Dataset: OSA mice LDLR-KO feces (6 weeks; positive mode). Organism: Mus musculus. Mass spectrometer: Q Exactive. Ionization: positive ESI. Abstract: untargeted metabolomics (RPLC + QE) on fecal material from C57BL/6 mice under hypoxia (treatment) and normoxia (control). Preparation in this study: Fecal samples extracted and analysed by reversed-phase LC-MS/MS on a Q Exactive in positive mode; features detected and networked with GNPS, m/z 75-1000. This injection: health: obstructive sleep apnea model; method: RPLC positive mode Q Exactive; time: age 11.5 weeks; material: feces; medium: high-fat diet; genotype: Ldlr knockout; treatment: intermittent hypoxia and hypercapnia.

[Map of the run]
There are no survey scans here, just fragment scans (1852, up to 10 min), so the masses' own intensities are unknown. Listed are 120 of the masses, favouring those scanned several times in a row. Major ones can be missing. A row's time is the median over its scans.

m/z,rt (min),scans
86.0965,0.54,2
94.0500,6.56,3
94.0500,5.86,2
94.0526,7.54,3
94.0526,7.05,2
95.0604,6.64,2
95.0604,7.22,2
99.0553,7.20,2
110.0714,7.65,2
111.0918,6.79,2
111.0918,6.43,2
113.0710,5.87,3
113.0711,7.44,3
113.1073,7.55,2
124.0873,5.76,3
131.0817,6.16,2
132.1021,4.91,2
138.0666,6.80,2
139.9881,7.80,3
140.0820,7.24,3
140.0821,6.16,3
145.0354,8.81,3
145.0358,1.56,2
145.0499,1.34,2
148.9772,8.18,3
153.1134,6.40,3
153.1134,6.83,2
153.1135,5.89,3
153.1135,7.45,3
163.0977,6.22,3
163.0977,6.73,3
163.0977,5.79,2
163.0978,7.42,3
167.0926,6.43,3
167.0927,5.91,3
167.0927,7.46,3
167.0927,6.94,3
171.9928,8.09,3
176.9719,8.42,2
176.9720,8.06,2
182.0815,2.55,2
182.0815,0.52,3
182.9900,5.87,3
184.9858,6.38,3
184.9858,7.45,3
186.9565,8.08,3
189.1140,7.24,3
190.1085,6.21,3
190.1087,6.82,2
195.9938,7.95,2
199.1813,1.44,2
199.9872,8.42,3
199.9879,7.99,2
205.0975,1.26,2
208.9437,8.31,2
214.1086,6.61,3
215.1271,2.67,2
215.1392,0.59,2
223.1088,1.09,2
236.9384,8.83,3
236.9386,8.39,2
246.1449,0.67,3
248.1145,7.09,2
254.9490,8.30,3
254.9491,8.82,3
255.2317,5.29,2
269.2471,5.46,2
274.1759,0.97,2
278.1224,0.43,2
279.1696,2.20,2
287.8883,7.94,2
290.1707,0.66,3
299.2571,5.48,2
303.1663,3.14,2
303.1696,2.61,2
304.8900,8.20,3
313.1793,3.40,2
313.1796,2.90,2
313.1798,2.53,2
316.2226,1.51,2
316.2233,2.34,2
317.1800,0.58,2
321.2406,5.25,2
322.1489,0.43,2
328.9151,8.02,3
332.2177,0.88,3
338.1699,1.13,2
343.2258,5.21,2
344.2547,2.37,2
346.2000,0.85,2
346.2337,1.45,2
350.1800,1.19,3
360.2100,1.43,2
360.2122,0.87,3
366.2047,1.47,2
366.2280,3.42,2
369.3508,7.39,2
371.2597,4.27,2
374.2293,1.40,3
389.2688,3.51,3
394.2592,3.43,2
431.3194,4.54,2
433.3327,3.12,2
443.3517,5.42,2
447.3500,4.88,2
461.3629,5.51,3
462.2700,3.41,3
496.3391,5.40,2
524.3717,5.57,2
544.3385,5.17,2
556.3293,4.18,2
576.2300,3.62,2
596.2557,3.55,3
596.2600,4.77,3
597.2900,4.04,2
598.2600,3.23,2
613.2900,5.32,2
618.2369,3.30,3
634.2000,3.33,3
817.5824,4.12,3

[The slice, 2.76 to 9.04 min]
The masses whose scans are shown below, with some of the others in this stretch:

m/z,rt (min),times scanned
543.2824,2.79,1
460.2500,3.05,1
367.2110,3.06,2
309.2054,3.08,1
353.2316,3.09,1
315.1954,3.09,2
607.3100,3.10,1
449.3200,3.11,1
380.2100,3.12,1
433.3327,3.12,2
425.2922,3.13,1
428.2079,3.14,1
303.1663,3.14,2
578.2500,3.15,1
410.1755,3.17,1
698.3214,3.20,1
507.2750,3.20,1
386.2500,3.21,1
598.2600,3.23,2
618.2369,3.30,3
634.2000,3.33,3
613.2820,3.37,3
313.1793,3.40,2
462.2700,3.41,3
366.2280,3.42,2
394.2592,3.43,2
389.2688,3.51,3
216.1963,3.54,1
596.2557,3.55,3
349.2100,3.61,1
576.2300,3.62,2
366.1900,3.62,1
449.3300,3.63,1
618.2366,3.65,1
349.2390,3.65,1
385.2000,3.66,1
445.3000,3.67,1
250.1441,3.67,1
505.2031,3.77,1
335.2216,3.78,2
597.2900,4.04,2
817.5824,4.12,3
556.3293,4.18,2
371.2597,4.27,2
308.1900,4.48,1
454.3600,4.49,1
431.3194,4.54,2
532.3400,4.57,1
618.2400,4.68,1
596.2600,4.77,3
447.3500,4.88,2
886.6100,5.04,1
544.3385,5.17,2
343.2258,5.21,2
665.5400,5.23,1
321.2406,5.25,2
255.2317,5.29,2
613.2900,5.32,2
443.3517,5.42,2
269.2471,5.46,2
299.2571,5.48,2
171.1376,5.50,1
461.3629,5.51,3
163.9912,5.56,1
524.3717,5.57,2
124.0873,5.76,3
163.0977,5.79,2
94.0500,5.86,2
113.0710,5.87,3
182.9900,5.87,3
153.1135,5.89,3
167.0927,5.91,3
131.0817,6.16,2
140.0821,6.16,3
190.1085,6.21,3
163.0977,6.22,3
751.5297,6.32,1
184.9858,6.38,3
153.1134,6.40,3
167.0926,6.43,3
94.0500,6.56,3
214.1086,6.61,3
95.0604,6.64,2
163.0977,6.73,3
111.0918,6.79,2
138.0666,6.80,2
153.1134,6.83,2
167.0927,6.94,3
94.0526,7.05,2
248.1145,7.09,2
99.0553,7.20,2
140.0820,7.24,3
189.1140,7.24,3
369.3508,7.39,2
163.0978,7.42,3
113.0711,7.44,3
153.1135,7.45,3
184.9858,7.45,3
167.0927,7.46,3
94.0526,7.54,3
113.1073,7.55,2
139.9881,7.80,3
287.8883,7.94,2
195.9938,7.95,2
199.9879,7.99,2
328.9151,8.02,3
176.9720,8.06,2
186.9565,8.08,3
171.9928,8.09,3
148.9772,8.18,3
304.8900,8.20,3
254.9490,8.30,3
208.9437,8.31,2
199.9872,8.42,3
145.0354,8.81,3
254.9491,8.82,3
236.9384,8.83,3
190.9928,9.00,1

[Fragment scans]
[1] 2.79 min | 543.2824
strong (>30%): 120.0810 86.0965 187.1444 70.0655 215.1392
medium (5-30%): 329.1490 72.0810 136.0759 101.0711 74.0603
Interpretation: Small ions: 120.0810 C8H10N+, 101.0711 C4H9N2O+, 86.0965 C5H12N+, 74.0603 C3H8NO+, 72.0810 C4H10N+, 70.0655 C4H8N+.

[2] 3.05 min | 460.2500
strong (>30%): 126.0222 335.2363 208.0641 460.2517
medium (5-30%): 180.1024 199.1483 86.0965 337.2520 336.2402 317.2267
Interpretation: Ion formula probably C26H38NO4S+.
Peak assignments: 460.2517 = C26H38NO4S+ (precursor); 337.2520 = C24H33O+; 335.2363 = C24H31O+; 317.2267 = C24H29+; 208.0641 = C7H14NO4S+; 199.1483 = C15H19+; 180.1024 = C10H14NO2+; 126.0222 = C2H8NO3S+; 86.0965 = C5H12N+

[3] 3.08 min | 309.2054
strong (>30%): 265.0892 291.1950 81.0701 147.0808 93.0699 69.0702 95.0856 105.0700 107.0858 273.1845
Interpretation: Losses from the precursor: H2O to 291.1950, 2 H2O to 273.1845. Small ions: 107.0858 C8H11+, 105.0700 C8H9+, 95.0856 C7H11+, 93.0699 C7H9+, 81.0701 C6H9+, 69.0702 C5H9+.

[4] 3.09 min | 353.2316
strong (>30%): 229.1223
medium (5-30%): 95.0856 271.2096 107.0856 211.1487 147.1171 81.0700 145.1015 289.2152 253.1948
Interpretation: Losses from the precursor: CH2O2 + H2O to 289.2152. Small ions: 147.1171 C11H15+, 145.1015 C11H13+, 107.0856 C8H11+, 95.0856 C7H11+, 81.0700 C6H9+.

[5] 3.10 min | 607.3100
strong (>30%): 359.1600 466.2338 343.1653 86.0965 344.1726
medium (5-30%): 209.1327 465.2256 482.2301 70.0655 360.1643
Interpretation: Ion C33H43N4O7+, likely [M+H]+ of C33H42N4O7; structure open. Class: Tetrapyrroles and derivatives.
Peak assignments: 466.2338 = C26H32N3O5+; 465.2256 = C28H33O6+; 359.1600 = C19H23N2O5+; 344.1726 = C16H26NO7+; 343.1653 = C19H23N2O4+; 209.1327 = C16H17+; 86.0965 = C5H12N+; 70.0655 = C4H8N+

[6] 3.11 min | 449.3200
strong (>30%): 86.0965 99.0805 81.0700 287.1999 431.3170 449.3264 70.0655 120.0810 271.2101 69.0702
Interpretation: Small ions: 120.0810 C8H10N+, 86.0965 C5H12N+, 81.0700 C6H9+, 70.0655 C4H8N+, 69.0702 C5H9+.

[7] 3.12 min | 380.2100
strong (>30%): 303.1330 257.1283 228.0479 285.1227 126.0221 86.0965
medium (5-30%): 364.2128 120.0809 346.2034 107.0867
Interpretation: Small ions: 120.0809 C8H10N+, 107.0867 C8H11+, 86.0965 C5H12N+.

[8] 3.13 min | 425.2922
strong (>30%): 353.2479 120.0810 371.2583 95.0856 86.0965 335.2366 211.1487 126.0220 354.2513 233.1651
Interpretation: Small ions: 120.0810 C8H10N+, 95.0856 C7H11+, 86.0965 C5H12N+.

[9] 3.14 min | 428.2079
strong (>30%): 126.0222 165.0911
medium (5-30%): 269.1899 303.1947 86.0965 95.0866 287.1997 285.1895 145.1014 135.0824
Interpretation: Small ions: 145.1014 C11H13+, 95.0866 C7H11+, 86.0965 C5H12N+. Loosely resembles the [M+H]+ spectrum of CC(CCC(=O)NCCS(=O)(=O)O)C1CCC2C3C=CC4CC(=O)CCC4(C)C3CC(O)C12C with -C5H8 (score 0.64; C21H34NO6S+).

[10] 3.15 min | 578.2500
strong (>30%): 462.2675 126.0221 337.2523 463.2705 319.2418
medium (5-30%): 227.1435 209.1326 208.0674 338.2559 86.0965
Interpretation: [M+H-H2O]+ of C26H45NO10S2; a weak lead is 3-Sulfocholyltaurine, CC(CCC(=O)NCCS(=O)(=O)O)C1CCC2C3C(O)CC4CC(OS(=O)(=O)O)CCC4(C)C3CC(O)C12C or something close to it. Class: Steroids and steroid derivatives.
Candidates, with the chance of each: 3-Sulfocholyltaurine, CC(CCC(=O)NCCS(=O)(=O)O)C1CCC2C3C(O)CC4CC(OS(=O)(=O)O)CCC4(C)C3CC(O)C12C as [M+H-H2O]+, p=20%; CC(CCC(=O)NCCS(=O)(=O)O)C1CCC2C3C(OS(=O)(=O)O)CC4CC(O)CCC4(C)C3CC(O)C12C as [M+H-H2O]+, p=7%; CC(CCC(=O)NCCS(=O)(=O)O)C1CCC2C3C(O)C=C4CC(OS(=O)(=O)O)CCC4(C)C3CCC12C as [M+H]+, p=6%; something else, p=67%
Peak assignments: 337.2523 = C24H33O+; 319.2418 = C24H31+; 227.1435 = C16H19O+; 209.1326 = C16H17+; 126.0221 = C2H8NO3S+; 86.0965 = C5H12N+

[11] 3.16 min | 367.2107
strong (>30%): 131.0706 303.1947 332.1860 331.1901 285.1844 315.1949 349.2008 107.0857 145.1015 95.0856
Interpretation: Ion formula probably C20H31O6+.
Peak assignments: 349.2008 = C20H29O5+ loss of H2O; 331.1901 = C20H27O4+ loss of 2 H2O; 303.1947 = C19H27O3+ loss of CH2O2 + H2O; 285.1844 = C19H25O2+; 145.1015 = C11H13+; 131.0706 = C6H11O3+; 107.0857 = C8H11+; 95.0856 = C7H11+

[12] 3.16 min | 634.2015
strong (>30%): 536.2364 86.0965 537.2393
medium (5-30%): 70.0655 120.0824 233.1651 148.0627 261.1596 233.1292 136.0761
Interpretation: Small ions: 86.0965 C5H12N+, 70.0655 C4H8N+.

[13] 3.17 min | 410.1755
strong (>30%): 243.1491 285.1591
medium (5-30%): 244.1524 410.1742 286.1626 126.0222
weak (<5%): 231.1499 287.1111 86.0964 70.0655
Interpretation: Ion formula probably C19H28N3O5S+.
Peak assignments: 410.1742 = C19H28N3O5S+ (precursor); 287.1111 = C17H19O2S+; 285.1591 = C17H21N2O2+; 243.1491 = C15H19N2O+; 231.1499 = C14H19N2O+; 126.0222 = C2H8NO3S+; 86.0964 = C5H12N+

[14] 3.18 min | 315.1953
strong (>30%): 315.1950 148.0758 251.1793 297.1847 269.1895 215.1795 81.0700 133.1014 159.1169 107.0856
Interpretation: Losses from the precursor: H2O to 297.1847, CH2O2 to 269.1895, CH2O2 + H2O to 251.1793. Small ions: 159.1169 C12H15+, 133.1014 C10H13+, 107.0856 C8H11+, 81.0700 C6H9+.

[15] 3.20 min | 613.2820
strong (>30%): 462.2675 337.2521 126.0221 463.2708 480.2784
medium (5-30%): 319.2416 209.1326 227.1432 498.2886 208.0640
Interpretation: [M+NH4]+ of C26H45NO10S2; a weak lead is 3-Sulfocholyltaurine, CC(CCC(=O)NCCS(=O)(=O)O)C1CCC2C3C(O)CC4CC(OS(=O)(=O)O)CCC4(C)C3CC(O)C12C or something close to it. Class: Steroids and steroid derivatives.
Candidates for C26H45NO10S2 [M+NH4]+, with the chance of each: 3-Sulfocholyltaurine, CC(CCC(=O)NCCS(=O)(=O)O)C1CCC2C3C(O)CC4CC(OS(=O)(=O)O)CCC4(C)C3CC(O)C12C, p=28%; CC(CCC(=O)NCCS(=O)(=O)O)C1CCC2C3C(OS(=O)(=O)O)CC4CC(O)CCC4(C)C3CC(O)C12C, p=14%; CC(CCC(=O)NCCS(=O)(=O)O)C1CCC2C3C(O)CC4CC(O)CCC4(C)C3CC(OS(=O)(=O)O)C12C (in silico), p=3%; something else, p=55%
Peak assignments: 498.2886 = C23H48NO6S2+; 227.1432 = C16H19O+; 208.0640 = C7H14NO4S+; 126.0221 = C2H8NO3S+

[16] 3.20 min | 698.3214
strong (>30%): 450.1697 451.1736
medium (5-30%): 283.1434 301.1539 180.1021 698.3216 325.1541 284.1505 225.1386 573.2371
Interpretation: Ion C35H48N5O8S+, likely [M+H]+ of C35H47N5O8S; structure open. Class: Tetrapyrroles and derivatives.
Peak assignments: 698.3216 = C35H48N5O8S+ (precursor); 573.2371 = C28H37N4O7S+; 180.1021 = C10H14NO2+

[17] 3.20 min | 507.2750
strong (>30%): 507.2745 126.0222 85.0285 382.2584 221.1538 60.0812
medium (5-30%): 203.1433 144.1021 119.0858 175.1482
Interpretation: Ion C23H43N2O8S+, likely [M+H]+ of C23H42N2O8S; structure open.
Candidates for C23H42N2O8S [M+H]+, with the chance of each: C[N+](C)(C)CC(CC(=O)[O-])OC(=O)CCCCCCCC=CCCCC(=O)NCCS(=O)(=O)O (in silico), p=11%; something else, p=89%
Peak assignments: 507.2745 = C23H43N2O8S+ (precursor); 382.2584 = C21H36NO5+; 221.1538 = C14H21O2+; 203.1433 = C14H19O+; 175.1482 = C13H19+; 144.1021 = C7H14NO2+; 126.0222 = C2H8NO3S+; 119.0858 = C9H11+; 85.0285 = C4H5O2+; 60.0812 = C3H10N+

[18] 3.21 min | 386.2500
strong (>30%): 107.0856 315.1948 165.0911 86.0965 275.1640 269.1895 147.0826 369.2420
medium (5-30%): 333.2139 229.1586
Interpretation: Ion formula probably C20H36NO6+.
Peak assignments: 315.1948 = C20H27O3+; 275.1640 = C17H23O3+; 269.1895 = C19H25O+; 165.0911 = C10H13O2+; 107.0856 = C8H11+

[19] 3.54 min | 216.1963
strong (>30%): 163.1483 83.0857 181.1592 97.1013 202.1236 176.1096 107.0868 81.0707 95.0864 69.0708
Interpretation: Ion C12H26NO2+, likely [M+H]+ of C12H25NO2; structure open.
Candidates for C12H22O2 [M+NH4]+, with the chance of each: 5-Dodecanolide, CCCCCCCC1CCCC(=O)O1, p=12%; something else, p=88%
Peak assignments: 181.1592 = C12H21O+ loss of H2O + NH3; 163.1483 = C12H19+ loss of 2 H2O + NH3; 107.0868 = C8H11+; 97.1013 = C7H13+; 95.0864 = C7H11+; 83.0857 = C6H11+; 81.0707 = C6H9+; 69.0708 = C5H9+

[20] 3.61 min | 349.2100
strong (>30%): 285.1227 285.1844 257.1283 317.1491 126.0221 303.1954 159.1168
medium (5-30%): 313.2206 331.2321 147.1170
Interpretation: Small ions: 159.1168 C12H15+, 147.1170 C11H15+.

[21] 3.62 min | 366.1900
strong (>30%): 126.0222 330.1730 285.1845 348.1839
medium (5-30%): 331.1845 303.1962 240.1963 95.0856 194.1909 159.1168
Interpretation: Small ions: 159.1168 C12H15+, 95.0856 C7H11+.

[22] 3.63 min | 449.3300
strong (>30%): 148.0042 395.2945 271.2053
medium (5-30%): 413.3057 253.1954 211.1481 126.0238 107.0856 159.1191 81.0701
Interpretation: Small ions: 107.0856 C8H11+, 81.0701 C6H9+.

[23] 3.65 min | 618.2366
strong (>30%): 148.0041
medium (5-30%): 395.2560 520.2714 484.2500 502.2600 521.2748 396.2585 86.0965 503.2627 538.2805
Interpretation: [M+Na]+ of C26H45NO10S2; a weak lead is 3-Sulfocholyltaurine, CC(CCC(=O)NCCS(=O)(=O)O)C1CCC2C3C(O)CC4CC(OS(=O)(=O)O)CCC4(C)C3CC(O)C12C or something close to it. Class: Steroids and steroid derivatives.
Candidates for C26H45NO10S2 [M+Na]+, with the chance of each: 3-Sulfocholyltaurine, CC(CCC(=O)NCCS(=O)(=O)O)C1CCC2C3C(O)CC4CC(OS(=O)(=O)O)CCC4(C)C3CC(O)C12C, p=14%; CC(CCC(=O)NCCS(=O)(=O)O)C1CCC2C3C(OS(=O)(=O)O)CC4CC(O)CCC4(C)C3CC(O)C12C, p=9%; CC(CCC(=O)NCCS(=O)(=O)O)C1CCC2C3C(OS(=O)(=O)O)C(O)C4CC(O)CCC4(C)C3CCC12C, p=7%; something else, p=70%
Peak assignments: 538.2805 = C26H45NNaO7S+ loss of SO3; 520.2714 = C26H43NNaO6S+ loss of H2O4S; 86.0965 = C5H12N+

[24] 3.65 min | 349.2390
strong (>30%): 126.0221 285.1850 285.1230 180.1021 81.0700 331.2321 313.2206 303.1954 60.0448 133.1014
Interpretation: Ion formula probably C21H33O4+.
Peak assignments: 303.1954 = C19H27O3+ loss of C2H6O; 285.1850 = C19H25O2+; 133.1014 = C10H13+; 81.0700 = C6H9+

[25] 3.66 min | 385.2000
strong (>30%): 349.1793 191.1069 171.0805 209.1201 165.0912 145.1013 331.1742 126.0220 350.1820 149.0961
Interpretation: Ion formula probably C23H29O5+.
Peak assignments: 349.1793 = C23H25O3+ loss of 2 H2O; 191.1069 = C12H15O2+; 171.0805 = C12H11O+; 165.0912 = C10H13O2+; 149.0961 = C10H13O+; 145.1013 = C11H13+

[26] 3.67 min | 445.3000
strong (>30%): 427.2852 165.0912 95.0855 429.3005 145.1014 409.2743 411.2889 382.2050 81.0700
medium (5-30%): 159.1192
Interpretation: Small ions: 145.1014 C11H13+, 95.0855 C7H11+, 81.0700 C6H9+.

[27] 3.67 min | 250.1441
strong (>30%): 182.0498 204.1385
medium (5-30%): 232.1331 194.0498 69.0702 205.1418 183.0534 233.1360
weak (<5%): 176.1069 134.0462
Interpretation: Composition C14H20NO3+; not identified further.

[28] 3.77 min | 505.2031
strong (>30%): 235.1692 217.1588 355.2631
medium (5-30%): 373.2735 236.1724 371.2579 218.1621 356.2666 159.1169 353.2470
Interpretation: Small ions: 159.1169 C12H15+.

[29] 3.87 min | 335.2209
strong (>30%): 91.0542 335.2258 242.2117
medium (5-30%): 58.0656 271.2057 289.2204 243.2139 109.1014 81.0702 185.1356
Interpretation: Losses from the precursor: CH2O2 + H2O to 271.2057. Small ions: 109.1014 C8H13+, 91.0542 C7H7+, 81.0702 C6H9+, 58.0656 C3H8N+.

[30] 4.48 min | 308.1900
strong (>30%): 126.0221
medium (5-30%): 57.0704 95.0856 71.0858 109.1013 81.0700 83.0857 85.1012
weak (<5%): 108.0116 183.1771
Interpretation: Ion C14H30NO4S+, likely [M+H]+ of C14H29NO4S; structure open. Class: Fatty Acyls.
Candidates for C14H29NO4S [M+H]+, with the chance of each: Tau-C12:0, CCCCCCCCCCCC(=O)NCCS(=O)(=O)O, p=20%; something else, p=80%
Peak assignments: 126.0221 = C2H8NO3S+; 109.1013 = C8H13+; 95.0856 = C7H11+; 85.1012 = C6H13+; 83.0857 = C6H11+; 81.0700 = C6H9+; 71.0858 = C5H11+; 57.0704 = C4H9+

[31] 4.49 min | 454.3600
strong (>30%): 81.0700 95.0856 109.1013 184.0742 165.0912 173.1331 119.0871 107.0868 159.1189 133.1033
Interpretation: Small ions: 173.1331 C13H17+, 109.1013 C8H13+, 107.0868 C8H11+, 95.0856 C7H11+, 81.0700 C6H9+.

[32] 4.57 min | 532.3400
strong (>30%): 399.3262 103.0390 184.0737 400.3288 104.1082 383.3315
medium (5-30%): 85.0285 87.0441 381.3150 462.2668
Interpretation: Fragments are those of a lysophosphatidylcholine. Mass fits LPC 19:3, C27H50NO7P, as [M+H]+. Double-bond position and branching are not determined.
Peak assignments: 381.3150 = C20H46O4P+; 184.0737 = C5H15NO4P+; 104.1082 = C5H14NO+; 103.0390 = C4H7O3+; 87.0441 = C4H7O2+; 85.0285 = C4H5O2+

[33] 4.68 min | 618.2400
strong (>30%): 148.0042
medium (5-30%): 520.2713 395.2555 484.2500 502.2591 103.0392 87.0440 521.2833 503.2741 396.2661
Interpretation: [M+Na]+ of C26H45NO10S2; a weak lead is 3-Sulfocholyltaurine, CC(CCC(=O)NCCS(=O)(=O)O)C1CCC2C3C(O)CC4CC(OS(=O)(=O)O)CCC4(C)C3CC(O)C12C or something close to it. Class: Steroids and steroid derivatives.
Candidates for C26H45NO10S2 [M+Na]+, with the chance of each: 3-Sulfocholyltaurine, CC(CCC(=O)NCCS(=O)(=O)O)C1CCC2C3C(O)CC4CC(OS(=O)(=O)O)CCC4(C)C3CC(O)C12C, p=13%; CC(CCC(=O)NCCS(=O)(=O)O)C1CCC2C3C(OS(=O)(=O)O)CC4CC(O)CCC4(C)C3CC(O)C12C, p=9%; CC(CCC(=O)NCCS(=O)(=O)O)C1CCC2C3C(OS(=O)(=O)O)C(O)C4CC(O)CCC4(C)C3CCC12C, p=7%; something else, p=71%
Peak assignments: 520.2713 = C26H43NNaO6S+ loss of H2O4S; 103.0392 = C4H7O3+; 87.0440 = C4H7O2+

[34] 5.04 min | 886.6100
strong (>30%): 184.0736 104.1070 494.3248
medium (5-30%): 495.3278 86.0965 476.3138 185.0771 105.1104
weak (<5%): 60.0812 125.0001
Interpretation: Small ions: 104.1070 C5H14NO+, 86.0965 C5H12N+.

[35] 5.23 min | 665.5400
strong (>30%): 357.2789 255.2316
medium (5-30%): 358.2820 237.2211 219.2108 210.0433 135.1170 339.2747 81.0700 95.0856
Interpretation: Small ions: 135.1170 C10H15+, 95.0856 C7H11+, 81.0700 C6H9+.

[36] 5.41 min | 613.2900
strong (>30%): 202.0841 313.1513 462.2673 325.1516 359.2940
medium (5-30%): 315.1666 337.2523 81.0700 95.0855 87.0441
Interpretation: Small ions: 95.0855 C7H11+, 87.0441 C4H7O2+, 81.0700 C6H9+.

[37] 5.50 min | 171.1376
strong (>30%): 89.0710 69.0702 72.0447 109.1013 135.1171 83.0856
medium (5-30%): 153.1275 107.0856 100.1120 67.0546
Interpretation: Ion C10H19O2+, likely [M+H]+ of C10H18O2; structure open.
Candidates for C10H18O2 [M+H]+, with the chance of each: 3-hexenyl butyrate, CCC=CCCOC(=O)CCC, p=23%; delta-Decalactone, CCCCCC1CCCC(=O)O1, p=10%; Citronellic acid, CC(C)=CCCC(C)CC(=O)O, p=6%; 3Z-Hexenyl isobutyrate, CCC=CCCOC(=O)C(C)C, p=4%; something else, p=57%
Peak assignments: 153.1275 = C10H17O+ loss of H2O; 135.1171 = C10H15+ loss of 2 H2O; 109.1013 = C8H13+ loss of C2H6O2; 107.0856 = C8H11+; 83.0856 = C6H11+ loss of C4H8O2; 69.0702 = C5H9+; 67.0546 = C5H7+

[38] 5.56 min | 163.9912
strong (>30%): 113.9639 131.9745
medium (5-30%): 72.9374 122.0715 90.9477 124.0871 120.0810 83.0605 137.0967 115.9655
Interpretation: Likely iron adduct ion: FeC5H6N3+.

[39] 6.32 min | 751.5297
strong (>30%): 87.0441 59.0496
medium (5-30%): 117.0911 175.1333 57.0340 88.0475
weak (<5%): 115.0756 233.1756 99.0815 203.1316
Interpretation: Small ions: 87.0441 C4H7O2+, 59.0496 C3H7O+, 57.0340 C3H5O+. Formula candidates: C50H71O5+ 0.23.

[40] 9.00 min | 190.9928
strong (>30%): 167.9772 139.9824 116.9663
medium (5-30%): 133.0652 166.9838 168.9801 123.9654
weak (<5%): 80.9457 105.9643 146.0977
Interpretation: Likely inorganic or metal-containing ion.

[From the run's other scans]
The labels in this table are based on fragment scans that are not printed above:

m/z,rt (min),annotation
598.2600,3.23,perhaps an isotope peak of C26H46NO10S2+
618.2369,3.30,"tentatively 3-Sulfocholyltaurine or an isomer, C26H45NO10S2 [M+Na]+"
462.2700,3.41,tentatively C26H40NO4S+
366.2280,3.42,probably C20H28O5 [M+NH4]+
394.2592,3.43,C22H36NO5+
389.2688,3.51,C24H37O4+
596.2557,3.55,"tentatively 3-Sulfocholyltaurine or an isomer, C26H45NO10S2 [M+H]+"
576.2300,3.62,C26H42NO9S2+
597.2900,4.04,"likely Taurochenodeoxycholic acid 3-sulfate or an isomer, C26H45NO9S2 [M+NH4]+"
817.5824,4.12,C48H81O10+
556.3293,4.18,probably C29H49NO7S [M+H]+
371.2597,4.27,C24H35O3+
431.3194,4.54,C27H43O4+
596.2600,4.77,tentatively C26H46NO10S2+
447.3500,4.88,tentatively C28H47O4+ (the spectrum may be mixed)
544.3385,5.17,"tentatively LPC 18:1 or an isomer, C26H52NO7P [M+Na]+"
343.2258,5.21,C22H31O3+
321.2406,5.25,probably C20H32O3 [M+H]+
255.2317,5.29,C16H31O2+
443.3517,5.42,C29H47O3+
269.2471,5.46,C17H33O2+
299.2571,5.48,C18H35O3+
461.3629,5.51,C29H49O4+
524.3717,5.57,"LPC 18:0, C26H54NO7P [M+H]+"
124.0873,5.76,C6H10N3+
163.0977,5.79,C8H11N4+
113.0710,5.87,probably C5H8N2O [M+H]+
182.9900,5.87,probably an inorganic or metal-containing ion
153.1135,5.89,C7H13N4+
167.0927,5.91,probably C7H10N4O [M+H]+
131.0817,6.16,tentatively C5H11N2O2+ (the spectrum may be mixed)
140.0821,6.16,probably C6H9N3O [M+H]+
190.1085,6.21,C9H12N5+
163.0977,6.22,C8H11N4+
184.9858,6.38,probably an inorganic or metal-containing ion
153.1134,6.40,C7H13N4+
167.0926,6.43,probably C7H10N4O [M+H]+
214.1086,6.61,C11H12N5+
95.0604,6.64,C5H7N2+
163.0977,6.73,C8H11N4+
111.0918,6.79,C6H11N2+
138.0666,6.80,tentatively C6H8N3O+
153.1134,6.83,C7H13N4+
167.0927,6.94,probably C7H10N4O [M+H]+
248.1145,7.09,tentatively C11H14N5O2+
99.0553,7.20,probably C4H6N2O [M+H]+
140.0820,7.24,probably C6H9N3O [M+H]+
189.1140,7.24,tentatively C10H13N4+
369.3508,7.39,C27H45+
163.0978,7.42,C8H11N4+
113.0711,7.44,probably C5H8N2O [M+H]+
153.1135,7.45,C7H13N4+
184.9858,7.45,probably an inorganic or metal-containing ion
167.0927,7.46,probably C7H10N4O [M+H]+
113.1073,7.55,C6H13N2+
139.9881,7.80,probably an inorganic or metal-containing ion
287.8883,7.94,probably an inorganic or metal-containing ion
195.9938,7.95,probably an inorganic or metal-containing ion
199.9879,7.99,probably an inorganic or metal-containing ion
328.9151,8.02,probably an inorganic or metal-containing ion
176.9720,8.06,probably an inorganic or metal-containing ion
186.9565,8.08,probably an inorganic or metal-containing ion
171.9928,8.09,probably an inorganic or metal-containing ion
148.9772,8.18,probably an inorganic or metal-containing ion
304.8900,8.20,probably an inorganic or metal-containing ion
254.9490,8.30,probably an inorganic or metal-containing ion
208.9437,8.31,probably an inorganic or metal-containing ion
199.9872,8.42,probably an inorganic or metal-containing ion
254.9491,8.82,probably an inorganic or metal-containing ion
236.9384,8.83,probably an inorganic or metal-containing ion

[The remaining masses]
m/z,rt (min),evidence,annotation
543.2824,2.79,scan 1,not assigned
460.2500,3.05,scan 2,tentatively C26H38NO4S+
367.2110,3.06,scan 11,tentatively C20H31O6+
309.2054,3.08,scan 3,not assigned
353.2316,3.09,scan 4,not assigned
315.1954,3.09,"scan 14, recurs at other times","not assigned (perhaps background, or a peak's tail)"
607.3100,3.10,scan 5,probably C33H42N4O7 [M+H]+
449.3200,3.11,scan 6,not assigned
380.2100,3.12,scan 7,not assigned
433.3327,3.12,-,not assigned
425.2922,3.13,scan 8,not assigned
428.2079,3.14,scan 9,not assigned
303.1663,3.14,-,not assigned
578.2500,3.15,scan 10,"tentatively 3-Sulfocholyltaurine or an isomer, C26H45NO10S2 [M+H-H2O]+"
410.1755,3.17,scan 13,tentatively C19H28N3O5S+
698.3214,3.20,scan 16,probably C35H47N5O8S [M+H]+
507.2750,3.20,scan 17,probably C23H42N2O8S [M+H]+
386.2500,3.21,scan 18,tentatively C20H36NO6+
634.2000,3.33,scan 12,not assigned
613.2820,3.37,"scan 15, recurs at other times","tentatively 3-Sulfocholyltaurine or an isomer, C26H45NO10S2 [M+NH4]+ (perhaps background, or a peak's tail)"
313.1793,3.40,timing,probably [M+H-2H2O]+ of the molecule that gives 366.2280 (C20H28O5)
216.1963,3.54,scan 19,probably C12H25NO2 [M+H]+
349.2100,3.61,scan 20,not assigned
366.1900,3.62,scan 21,not assigned
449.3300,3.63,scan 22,not assigned
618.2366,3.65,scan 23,"tentatively 3-Sulfocholyltaurine or an isomer, C26H45NO10S2 [M+Na]+"
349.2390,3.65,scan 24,tentatively C21H33O4+
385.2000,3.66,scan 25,tentatively C23H29O5+
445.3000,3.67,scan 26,not assigned
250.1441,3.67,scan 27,probably C14H20NO3+
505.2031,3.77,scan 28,not assigned
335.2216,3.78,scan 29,not assigned
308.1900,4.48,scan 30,probably C14H29NO4S [M+H]+
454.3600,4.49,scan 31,not assigned
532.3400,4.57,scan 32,"LPC 19:3, C27H50NO7P [M+H]+"
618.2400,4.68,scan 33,"tentatively 3-Sulfocholyltaurine or an isomer, C26H45NO10S2 [M+Na]+"
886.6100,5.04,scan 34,not assigned
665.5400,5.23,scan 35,not assigned
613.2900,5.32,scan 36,not assigned
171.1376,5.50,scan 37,probably C10H18O2 [M+H]+
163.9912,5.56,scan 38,probably an iron adduct ion
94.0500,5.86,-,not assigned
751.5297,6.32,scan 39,not assigned
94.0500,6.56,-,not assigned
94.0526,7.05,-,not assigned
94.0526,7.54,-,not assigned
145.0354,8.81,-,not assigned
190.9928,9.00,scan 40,probably an inorganic or metal-containing ion

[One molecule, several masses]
- At 3.42 min, 2 masses probably come from one molecule, C20H28O5: 366.2280 [M+NH4]+ and 313.1793 [M+H-2H2O]+.